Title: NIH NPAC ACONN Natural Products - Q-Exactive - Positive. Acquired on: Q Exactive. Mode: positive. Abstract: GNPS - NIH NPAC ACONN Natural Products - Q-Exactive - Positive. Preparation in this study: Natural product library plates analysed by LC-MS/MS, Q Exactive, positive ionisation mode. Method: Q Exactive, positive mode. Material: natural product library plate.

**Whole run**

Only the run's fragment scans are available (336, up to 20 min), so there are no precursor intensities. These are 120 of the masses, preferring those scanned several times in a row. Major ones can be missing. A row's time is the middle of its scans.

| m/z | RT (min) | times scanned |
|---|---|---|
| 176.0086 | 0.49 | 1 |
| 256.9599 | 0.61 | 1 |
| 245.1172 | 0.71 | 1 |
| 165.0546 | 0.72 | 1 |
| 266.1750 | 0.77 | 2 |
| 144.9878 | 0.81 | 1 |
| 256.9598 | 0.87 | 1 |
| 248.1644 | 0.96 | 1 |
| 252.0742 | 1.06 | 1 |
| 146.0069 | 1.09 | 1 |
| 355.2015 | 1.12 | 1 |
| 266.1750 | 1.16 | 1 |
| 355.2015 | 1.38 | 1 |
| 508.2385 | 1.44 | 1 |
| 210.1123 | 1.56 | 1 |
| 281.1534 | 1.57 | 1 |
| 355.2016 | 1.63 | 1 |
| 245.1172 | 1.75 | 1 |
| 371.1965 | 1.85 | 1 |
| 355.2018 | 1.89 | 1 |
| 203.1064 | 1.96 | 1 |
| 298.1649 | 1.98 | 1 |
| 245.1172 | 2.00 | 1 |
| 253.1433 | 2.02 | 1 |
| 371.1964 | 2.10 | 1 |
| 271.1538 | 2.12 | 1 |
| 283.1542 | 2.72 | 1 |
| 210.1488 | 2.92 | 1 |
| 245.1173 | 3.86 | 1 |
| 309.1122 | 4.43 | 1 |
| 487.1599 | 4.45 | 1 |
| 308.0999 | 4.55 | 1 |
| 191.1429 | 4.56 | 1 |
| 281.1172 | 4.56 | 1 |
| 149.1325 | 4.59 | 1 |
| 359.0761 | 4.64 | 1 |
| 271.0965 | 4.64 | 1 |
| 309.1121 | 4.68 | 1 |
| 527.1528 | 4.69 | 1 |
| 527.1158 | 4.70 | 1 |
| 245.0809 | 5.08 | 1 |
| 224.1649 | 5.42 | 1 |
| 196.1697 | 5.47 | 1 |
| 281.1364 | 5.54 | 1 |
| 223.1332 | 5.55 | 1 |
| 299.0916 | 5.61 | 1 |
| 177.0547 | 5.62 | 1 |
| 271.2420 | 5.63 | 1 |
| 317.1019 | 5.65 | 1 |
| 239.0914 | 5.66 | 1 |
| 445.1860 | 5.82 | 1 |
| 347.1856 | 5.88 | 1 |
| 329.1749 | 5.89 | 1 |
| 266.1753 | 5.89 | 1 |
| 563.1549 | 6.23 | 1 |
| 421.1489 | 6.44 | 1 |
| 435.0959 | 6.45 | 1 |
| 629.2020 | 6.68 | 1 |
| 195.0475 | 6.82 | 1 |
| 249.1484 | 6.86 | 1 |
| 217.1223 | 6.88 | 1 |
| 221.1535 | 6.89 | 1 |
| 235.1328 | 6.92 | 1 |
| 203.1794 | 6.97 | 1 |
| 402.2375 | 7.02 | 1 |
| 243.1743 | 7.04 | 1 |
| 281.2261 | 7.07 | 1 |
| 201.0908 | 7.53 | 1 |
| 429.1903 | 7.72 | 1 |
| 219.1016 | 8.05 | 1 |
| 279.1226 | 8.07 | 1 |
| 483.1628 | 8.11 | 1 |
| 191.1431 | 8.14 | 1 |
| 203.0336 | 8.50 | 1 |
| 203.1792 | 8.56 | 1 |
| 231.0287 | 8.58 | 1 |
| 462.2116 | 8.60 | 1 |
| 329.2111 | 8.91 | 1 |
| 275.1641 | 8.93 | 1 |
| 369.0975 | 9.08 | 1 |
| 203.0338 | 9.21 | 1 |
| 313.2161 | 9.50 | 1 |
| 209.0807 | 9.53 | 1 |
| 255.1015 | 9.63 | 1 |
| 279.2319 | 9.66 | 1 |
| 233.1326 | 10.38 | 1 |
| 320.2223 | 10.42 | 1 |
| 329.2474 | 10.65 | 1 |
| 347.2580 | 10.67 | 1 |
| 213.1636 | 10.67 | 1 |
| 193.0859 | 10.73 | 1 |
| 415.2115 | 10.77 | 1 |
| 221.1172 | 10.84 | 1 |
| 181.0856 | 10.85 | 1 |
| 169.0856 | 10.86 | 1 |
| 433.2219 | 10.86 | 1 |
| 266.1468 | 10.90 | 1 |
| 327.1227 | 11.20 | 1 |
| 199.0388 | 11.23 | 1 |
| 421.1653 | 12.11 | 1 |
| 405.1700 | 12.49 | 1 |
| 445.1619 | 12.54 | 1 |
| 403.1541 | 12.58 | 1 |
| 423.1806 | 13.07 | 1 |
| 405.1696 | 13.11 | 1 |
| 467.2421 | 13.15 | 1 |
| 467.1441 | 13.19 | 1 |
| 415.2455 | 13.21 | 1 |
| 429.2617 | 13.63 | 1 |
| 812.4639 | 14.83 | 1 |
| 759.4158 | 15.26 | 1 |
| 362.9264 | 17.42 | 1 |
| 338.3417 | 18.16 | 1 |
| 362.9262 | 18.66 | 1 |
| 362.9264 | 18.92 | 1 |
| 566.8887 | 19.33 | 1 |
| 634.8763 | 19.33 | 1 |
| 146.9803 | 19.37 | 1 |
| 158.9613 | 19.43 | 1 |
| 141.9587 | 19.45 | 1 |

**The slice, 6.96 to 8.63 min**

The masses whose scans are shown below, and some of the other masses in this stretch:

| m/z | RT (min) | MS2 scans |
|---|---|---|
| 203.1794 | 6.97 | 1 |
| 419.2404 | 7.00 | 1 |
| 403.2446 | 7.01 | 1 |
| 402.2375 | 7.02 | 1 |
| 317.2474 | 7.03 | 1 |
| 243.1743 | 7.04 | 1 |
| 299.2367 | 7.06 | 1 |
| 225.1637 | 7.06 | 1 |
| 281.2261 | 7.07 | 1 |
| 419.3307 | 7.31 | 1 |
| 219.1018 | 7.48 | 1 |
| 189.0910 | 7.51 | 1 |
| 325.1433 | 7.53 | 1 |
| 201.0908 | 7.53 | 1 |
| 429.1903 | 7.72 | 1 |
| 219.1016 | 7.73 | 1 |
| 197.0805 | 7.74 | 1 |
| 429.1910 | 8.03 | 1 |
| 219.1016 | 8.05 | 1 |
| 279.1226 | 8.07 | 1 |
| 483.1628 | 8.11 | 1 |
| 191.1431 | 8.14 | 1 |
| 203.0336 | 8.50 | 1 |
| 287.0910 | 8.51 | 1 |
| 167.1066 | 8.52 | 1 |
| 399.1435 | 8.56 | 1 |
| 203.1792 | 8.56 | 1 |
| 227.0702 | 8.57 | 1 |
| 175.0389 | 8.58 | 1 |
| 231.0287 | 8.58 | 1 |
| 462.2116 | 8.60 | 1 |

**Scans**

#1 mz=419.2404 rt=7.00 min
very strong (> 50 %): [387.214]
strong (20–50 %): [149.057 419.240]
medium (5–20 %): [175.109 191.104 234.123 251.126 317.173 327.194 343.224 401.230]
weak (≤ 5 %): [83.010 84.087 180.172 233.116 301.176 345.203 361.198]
Likely formula C22H36O6 ([M+Na]+, ion C22H36NaO6+).

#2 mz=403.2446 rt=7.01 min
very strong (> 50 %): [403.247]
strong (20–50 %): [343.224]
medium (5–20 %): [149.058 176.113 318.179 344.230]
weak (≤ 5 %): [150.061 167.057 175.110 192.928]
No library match. No formula scored well. Neutral losses: C2H4O2 to 343.224. Small ions: 167.057 C6H7N4O2+.

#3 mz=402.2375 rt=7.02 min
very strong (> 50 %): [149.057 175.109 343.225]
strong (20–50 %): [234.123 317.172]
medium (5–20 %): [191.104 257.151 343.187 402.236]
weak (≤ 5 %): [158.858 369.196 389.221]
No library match. Tentative formulas, best first: C18H38NNaO5P+, score 0.08.

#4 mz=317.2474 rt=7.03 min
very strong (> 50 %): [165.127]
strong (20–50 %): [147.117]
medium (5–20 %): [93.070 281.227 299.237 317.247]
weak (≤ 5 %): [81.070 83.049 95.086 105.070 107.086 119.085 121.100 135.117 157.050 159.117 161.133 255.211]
Composition C21H33O2+; not identified further.

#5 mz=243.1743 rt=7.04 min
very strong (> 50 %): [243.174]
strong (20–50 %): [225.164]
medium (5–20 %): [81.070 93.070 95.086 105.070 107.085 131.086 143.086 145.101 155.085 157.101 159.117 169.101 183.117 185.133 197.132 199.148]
Composition C17H23O+; not identified further.

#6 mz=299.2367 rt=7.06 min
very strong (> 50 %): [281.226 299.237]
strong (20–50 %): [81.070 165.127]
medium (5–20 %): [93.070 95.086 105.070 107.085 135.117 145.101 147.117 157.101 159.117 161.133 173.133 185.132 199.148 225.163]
Composition C21H31O+; not identified further.
Candidates, with the chance of each: 0.24 5beta-pregnan-3,20-dione, CC(=O)C1CCC2C3CCC4CC(=O)CCC4(C)C3CCC12C as [M+H-H2O]+; 0.08 C=CC1CCC2(C)C(=CCC3C4CCC(=O)C4(C)CCC32)C1 as [M+H]+; 0.68 other

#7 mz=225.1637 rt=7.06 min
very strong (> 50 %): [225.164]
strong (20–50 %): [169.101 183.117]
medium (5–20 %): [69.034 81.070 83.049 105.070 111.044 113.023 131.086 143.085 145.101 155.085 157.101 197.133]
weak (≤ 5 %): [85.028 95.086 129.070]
Composition C17H21+; not identified further.

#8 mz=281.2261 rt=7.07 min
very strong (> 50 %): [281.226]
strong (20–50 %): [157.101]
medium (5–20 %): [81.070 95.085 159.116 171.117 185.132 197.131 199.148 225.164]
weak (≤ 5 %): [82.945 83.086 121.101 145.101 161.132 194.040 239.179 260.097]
Tentative composition C21H29+.
Candidates for C21H32O2 [M+H-2H2O]+, with the chance of each: 0.25 CCC1CCC2C3=CC=C4CC(O)CC(O)C4(C)C3CCC12C; 0.12 pregnenolone, CC(=O)C1CCC2C3CC=C4CC(O)CCC4(C)C3CCC12C; 0.04 C=CC1CCC2C3CC=C4C(O)C(O)CCC4(C)C3CCC12C (in silico); 0.59 other

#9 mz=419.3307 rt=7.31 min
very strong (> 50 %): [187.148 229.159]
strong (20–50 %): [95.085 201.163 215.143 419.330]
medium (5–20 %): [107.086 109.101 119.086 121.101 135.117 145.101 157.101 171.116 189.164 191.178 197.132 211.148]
Composition C30H43O+; not identified further.

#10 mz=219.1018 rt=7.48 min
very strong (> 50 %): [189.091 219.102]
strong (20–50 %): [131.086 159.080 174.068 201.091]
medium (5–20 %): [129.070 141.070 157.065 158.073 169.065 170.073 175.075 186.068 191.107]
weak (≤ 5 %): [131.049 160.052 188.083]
Composition C13H15O3+; not identified further.

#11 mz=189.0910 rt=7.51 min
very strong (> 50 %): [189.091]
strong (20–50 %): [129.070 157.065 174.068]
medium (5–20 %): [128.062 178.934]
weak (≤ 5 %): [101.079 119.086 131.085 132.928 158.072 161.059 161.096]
Composition C12H13O2+; not identified further.

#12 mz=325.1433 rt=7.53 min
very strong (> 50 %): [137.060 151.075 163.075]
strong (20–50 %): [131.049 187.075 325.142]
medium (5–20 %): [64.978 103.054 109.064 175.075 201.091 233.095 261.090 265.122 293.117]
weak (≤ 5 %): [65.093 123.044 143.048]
Level 3: related to the [M+H-2H2O]+ ion of Secoisolariciresinol, COc1cc(CC(CO)C(CO)Cc2ccc(O)c(OC)c2)ccc1O, with -H2 (-2.0157 Da). Ion formula C20H21O4+. The link is tentative.

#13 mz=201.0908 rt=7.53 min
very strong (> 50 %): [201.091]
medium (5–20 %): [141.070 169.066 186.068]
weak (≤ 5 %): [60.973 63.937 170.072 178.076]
Composition C13H13O2+; not identified further.

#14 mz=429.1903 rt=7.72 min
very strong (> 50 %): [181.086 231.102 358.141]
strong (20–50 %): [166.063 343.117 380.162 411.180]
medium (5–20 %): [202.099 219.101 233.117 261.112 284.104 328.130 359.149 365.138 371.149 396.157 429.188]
Composition C24H29O7+; not identified further.

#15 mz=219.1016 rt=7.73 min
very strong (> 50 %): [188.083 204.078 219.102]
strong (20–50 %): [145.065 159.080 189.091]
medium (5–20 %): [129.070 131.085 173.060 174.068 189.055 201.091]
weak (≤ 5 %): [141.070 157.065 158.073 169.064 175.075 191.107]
Composition C13H15O3+; not identified further. Likely class: Naphthalenes.

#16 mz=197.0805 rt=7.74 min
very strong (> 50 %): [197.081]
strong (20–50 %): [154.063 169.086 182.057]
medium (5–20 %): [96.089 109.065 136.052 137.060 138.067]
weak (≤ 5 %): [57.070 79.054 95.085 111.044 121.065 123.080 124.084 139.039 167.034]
Likely formula C10H12O4 ([M+H]+, ion C10H13O4+).

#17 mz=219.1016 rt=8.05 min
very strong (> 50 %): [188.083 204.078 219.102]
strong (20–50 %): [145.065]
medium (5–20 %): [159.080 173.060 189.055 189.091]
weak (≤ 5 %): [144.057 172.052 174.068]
Composition C13H15O3+; not identified further. Likely class: Naphthalenes.

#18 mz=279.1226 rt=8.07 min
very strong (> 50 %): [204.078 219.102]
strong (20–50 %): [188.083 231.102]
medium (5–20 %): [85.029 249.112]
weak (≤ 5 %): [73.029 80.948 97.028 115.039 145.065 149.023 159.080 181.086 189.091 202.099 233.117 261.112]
Composition C15H19O5+; not identified further.

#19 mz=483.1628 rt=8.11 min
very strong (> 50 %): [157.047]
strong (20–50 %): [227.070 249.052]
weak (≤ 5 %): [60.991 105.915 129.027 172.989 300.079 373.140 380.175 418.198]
Likely formula C24H28O9 ([M+Na]+, ion C24H28NaO9+).

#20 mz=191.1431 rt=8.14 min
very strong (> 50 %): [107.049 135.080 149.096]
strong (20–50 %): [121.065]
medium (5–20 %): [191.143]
Composition C13H19O+; not identified further.

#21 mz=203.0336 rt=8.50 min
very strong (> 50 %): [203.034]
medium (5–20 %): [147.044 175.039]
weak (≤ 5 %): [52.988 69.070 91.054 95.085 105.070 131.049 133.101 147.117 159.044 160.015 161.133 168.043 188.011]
Likely formula C11H6O4 ([M+H]+, ion C11H7O4+). Likely class: Coumarins and derivatives.
Candidates for C11H6O4 [M+H]+, with the chance of each: 0.10 Bergaptol, O=c1ccc2c(O)c3ccoc3cc2o1; 0.09 Isobergaptol, O=c1ccc2c(O)cc3occc3c2o1; 0.07 O=c1ccc2cc3c(cc2o1)OC1OC31; 0.03 Heratomol, O=c1ccc2cc(O)c3occc3c2o1; 0.71 other

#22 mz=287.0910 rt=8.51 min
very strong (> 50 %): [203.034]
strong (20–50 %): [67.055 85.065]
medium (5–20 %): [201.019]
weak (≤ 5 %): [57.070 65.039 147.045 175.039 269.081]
Likely formula C16H14O5 ([M+H]+, ion C16H15O5+). Likely class: Coumarins and derivatives.
Candidates, with the chance of each: 0.27 Heraclenin, CC1(C)OC1COc1c2occc2cc2ccc(=O)oc12 as [M+H]+; 0.07 HY-N3480, C=C(C)C(O)COc1c2occc2cc2ccc(=O)oc12 as [M+H]+; 0.05 Heraclenol, CC(C)(O)C(O)COc1c2occc2cc2ccc(=O)oc12 as [M+H-H2O]+; 0.61 other

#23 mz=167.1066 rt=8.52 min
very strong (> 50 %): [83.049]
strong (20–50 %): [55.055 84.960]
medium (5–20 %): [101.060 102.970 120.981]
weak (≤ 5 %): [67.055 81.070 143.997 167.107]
Composition C10H15O2+; not identified further.

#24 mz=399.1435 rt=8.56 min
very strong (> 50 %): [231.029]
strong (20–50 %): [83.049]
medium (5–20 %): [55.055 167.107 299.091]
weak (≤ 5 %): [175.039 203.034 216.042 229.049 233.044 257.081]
Composition C22H23O7+; not identified further.
Candidates, with the chance of each: 0.21 CC=C(C)C(=O)OC(COc1c2occc2c(OC)c2ccc(=O)oc12)C(C)(C)O as [M+H-H2O]+; 0.12 7H-Furo[3,2-g][1]benzopyran, 2-butenoic acid deriv., CC=C(C)C(=O)OC(COc1c2ccoc2c(OC)c2oc(=O)ccc12)C(C)(C)O as [M+H-H2O]+; 0.05 C=C(C)C(COc1c2occc2c(OC)c2ccc(=O)oc12)OC(=O)C(C)=CC as [M+H]+ (in silico); 0.62 other

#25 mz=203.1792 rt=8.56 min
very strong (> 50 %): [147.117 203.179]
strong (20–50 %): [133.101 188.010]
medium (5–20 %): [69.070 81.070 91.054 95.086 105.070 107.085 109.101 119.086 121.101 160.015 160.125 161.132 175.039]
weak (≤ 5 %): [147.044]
Composition C15H23+; not identified further.

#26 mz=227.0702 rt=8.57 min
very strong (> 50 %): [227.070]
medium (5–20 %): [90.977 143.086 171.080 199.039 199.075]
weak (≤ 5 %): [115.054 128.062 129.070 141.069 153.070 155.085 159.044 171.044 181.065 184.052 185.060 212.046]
Composition C14H11O3+; not identified further.
Candidates, with the chance of each: 0.04 8-(2-hydroxypropan-2-yl)furo[2,3-h]chromen-2-one, CC(C)(O)c1cc2c(ccc3ccc(=O)oc32)o1 as [M+H-H2O]+; 0.04 9-prop-2-enylfuro[3,2-g]chromen-7-one, C=CCc1c2occc2cc2ccc(=O)oc12 as [M+H]+; 0.03 Oroselone, C=C(C)c1cc2c(ccc3ccc(=O)oc32)o1 as [M+H]+; 0.89 other

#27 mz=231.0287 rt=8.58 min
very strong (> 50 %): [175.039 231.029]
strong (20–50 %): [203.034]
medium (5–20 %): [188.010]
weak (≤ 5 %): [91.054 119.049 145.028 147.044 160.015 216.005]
Composition C12H7O5+; not identified further.

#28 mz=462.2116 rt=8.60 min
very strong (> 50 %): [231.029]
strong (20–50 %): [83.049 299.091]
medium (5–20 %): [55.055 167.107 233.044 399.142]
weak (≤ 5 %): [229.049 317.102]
Likely formula C24H28O8 ([M+NH4]+, ion C24H32NO8+). Likely class: Coumarins and derivatives.
Candidates for C24H28O8 [M+NH4]+, with the chance of each: 0.20 CC=C(C)C(=O)OC(COc1c2occc2c(OC)c2ccc(=O)oc12)C(C)(C)OCC (in silico); 0.80 other

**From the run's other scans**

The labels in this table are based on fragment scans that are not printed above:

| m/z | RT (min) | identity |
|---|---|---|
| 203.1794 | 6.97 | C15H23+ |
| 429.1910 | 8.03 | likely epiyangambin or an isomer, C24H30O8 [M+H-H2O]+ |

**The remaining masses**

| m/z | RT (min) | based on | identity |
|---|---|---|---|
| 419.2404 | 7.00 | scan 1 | probably C22H36O6 [M+Na]+ |
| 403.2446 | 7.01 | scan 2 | no label |
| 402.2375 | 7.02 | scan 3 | no label |
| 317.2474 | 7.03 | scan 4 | C21H33O2+ |
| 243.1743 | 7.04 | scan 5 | C17H23O+ |
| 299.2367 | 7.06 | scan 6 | C21H31O+ |
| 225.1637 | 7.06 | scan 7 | C17H21+ |
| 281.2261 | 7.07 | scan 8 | tentatively C21H29+ |
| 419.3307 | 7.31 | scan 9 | C30H43O+ |
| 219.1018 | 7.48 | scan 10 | C13H15O3+ |
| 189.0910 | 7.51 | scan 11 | C12H13O2+ |
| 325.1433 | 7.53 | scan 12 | C20H21O4+ |
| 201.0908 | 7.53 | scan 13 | C13H13O2+ |
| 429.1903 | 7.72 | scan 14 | C24H29O7+ |
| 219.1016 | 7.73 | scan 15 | C13H15O3+ |
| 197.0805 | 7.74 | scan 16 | probably C10H12O4 [M+H]+ |
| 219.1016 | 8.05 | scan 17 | C13H15O3+ |
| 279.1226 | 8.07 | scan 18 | C15H19O5+ |
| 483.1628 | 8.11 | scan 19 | probably C24H28O9 [M+Na]+ |
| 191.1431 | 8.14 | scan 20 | C13H19O+ |
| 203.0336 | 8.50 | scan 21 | probably C11H6O4 [M+H]+ |
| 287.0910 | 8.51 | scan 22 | probably C16H14O5 [M+H]+ |
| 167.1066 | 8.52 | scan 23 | C10H15O2+ |
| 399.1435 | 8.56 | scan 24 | C22H23O7+ |
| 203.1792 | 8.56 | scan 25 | C15H23+ |
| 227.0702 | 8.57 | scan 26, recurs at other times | C14H11O3+ (perhaps background, or a peak's tail) |
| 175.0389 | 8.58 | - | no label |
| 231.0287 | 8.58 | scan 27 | C12H7O5+ |
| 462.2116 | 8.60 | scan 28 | probably C24H28O8 [M+NH4]+ |